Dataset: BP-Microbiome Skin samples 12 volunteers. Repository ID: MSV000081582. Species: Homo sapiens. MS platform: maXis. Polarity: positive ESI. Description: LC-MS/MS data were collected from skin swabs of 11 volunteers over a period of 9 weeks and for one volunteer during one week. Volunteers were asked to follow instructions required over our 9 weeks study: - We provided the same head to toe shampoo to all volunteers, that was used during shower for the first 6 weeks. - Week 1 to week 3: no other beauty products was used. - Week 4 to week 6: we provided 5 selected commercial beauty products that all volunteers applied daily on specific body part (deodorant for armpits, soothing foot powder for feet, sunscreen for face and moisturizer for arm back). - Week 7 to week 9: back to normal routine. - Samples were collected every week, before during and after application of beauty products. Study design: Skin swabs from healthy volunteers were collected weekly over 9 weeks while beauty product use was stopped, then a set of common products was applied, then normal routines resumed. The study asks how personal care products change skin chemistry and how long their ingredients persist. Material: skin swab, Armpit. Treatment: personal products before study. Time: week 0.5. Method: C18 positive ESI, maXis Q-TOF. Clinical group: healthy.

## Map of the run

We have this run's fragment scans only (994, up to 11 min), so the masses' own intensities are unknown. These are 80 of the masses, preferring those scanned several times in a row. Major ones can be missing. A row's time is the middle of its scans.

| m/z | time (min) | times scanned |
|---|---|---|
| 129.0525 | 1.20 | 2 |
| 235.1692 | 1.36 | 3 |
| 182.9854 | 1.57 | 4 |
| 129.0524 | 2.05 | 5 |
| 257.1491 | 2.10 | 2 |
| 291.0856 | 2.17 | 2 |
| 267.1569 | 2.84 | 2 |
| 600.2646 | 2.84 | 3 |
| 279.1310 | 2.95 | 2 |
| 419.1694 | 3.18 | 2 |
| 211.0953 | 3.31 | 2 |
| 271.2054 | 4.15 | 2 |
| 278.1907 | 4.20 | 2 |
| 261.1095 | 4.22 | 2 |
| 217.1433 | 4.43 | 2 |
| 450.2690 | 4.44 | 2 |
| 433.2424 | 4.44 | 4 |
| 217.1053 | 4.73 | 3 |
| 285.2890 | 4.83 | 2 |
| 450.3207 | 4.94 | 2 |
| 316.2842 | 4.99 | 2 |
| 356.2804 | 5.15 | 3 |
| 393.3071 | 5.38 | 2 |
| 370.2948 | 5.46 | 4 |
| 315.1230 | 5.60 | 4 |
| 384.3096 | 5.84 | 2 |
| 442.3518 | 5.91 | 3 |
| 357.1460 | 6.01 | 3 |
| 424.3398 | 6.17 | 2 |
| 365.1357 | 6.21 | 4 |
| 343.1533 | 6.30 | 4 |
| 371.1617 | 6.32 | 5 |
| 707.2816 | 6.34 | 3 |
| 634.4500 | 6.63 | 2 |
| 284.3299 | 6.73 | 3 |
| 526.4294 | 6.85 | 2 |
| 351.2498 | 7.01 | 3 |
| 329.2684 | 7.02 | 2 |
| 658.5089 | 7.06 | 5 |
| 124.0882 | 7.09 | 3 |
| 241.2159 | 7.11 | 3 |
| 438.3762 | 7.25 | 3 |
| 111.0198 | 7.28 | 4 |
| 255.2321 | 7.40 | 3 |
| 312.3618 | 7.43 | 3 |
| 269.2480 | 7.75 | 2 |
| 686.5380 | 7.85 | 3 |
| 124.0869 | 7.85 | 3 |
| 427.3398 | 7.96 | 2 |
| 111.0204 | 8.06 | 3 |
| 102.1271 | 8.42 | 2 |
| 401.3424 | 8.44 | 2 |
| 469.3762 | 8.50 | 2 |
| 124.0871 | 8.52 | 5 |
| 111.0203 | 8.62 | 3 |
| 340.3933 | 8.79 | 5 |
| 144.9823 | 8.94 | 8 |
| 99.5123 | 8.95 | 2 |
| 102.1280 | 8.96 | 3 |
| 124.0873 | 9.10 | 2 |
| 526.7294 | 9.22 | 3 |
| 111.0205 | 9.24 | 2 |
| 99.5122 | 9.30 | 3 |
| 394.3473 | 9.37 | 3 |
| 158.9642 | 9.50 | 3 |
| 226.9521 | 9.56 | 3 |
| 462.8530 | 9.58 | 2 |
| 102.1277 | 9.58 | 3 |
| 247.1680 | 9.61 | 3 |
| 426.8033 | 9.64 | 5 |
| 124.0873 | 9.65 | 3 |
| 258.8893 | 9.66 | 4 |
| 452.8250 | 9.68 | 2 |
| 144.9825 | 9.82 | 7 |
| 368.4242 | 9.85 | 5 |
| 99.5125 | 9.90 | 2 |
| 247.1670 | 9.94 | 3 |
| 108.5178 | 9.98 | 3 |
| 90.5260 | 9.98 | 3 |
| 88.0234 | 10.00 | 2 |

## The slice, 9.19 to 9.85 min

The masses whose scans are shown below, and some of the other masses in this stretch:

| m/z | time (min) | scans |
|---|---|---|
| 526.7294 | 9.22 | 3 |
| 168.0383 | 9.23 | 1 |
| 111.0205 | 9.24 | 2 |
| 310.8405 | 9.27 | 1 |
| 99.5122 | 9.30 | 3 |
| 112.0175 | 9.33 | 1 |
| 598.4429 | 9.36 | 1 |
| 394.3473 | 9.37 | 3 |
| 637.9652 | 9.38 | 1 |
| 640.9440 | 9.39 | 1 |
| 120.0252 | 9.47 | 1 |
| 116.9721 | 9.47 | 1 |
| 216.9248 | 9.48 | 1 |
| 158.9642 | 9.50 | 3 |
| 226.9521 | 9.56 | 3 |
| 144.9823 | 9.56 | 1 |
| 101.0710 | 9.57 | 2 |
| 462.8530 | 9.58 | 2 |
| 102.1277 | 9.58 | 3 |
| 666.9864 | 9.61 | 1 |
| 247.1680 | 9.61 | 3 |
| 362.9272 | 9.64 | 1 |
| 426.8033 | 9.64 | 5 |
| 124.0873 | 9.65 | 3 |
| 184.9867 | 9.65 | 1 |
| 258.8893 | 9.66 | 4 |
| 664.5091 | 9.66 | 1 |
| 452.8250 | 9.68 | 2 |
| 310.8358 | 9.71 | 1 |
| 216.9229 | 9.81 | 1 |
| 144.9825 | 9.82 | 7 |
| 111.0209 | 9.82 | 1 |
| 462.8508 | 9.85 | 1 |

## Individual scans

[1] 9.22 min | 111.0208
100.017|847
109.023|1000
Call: Ion formula probably C2H8O3P+. A better scan would help confirm this.

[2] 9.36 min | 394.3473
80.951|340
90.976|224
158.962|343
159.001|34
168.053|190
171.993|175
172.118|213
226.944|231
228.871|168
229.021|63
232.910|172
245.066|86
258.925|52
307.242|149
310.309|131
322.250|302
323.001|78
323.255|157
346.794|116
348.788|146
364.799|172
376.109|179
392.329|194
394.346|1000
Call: The ion is C28H44N+. A better scan would help confirm this. Much of the strong signal is not assigned to this ion.

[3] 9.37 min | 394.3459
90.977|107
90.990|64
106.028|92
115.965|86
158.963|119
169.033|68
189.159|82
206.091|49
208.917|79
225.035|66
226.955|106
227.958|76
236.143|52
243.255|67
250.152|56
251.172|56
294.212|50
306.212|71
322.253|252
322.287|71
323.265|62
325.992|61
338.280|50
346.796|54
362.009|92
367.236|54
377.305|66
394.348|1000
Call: The ion is C28H44N+. A better scan would help confirm this.

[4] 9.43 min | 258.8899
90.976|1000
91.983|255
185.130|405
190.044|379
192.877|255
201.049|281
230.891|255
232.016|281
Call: Reads as inorganic or metal-containing ion. A better scan would help confirm this. (p = 0.78)

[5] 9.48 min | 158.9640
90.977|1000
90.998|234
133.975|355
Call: Reads as salt cluster ion. A better scan would help confirm this. (p = 0.77)

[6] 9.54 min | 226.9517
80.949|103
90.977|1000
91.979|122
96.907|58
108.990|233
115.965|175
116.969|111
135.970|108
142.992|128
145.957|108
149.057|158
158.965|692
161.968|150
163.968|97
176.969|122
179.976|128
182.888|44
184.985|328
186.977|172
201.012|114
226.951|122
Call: Reads as salt cluster ion. A better scan would help confirm this. (p = 0.78)

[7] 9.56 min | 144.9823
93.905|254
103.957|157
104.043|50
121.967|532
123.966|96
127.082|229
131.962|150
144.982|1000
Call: Probably not a sample metabolite as such: iron adduct ion, FeC3H7NO2+. (p = 0.95)

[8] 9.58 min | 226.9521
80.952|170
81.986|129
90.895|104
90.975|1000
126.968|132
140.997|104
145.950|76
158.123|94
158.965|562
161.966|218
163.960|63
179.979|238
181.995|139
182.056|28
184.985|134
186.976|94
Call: Reads as salt cluster ion. (p = 0.80)

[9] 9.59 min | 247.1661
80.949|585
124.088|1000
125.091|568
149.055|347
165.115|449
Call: Ion formula probably C12H19N6+. A better scan would help confirm this. Much of the strong signal is not assigned to this ion.

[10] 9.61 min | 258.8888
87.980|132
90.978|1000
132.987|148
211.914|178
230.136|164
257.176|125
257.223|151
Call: Reads as inorganic or metal-containing ion. A better scan would help confirm this. (p = 0.78)

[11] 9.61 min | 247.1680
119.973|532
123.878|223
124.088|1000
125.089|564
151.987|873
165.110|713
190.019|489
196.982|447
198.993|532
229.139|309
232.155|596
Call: Ion formula probably C12H19N6+. A better scan would help confirm this. Much of the strong signal is not assigned to this ion.

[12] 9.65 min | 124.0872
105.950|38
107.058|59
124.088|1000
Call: The ion is C6H10N3+. A better scan would help confirm this.

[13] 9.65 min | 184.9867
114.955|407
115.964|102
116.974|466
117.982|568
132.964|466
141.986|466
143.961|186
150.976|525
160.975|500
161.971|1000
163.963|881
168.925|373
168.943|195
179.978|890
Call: Reads as inorganic or metal-containing ion. A better scan would help confirm this. (p = 0.76)

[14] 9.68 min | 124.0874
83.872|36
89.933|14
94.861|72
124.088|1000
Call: Ion formula probably C6H10N3+.

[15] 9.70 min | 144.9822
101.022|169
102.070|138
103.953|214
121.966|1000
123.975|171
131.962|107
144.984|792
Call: Probably not a sample metabolite as such: iron adduct ion, FeC3H7NO2+. (p = 0.95)

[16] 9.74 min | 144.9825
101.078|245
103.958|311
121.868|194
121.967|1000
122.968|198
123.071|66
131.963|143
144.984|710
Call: Reads as inorganic or metal-containing ion. (p = 0.80)

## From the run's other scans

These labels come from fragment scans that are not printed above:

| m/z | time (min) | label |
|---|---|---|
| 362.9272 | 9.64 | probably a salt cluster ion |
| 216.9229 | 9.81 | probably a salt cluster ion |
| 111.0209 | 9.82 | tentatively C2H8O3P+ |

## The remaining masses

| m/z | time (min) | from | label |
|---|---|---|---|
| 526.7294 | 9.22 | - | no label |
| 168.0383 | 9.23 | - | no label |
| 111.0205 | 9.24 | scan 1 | tentatively C2H8O3P+ |
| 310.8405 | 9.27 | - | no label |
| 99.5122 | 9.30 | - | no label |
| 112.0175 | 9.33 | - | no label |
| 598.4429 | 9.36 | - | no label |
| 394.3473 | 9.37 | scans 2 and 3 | probably C28H44N+ (the spectrum may be mixed) |
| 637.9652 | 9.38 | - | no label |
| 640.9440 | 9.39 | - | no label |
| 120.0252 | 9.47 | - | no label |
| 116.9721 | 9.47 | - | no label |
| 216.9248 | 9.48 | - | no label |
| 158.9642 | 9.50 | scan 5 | probably a salt cluster ion |
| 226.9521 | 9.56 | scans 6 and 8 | probably a salt cluster ion |
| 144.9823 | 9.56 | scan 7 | probably an iron adduct ion |
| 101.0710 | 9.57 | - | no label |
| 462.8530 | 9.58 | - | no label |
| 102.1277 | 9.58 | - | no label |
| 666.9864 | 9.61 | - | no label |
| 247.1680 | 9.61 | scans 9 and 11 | tentatively C12H19N6+ (the spectrum may be mixed) |
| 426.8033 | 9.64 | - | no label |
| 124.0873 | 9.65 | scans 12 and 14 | probably C6H10N3+ |
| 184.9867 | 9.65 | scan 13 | probably an inorganic or metal-containing ion |
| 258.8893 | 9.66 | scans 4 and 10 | probably an inorganic or metal-containing ion |
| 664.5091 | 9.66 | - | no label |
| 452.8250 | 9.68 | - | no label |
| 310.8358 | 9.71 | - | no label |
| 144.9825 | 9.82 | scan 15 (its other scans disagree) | probably an iron adduct ion |
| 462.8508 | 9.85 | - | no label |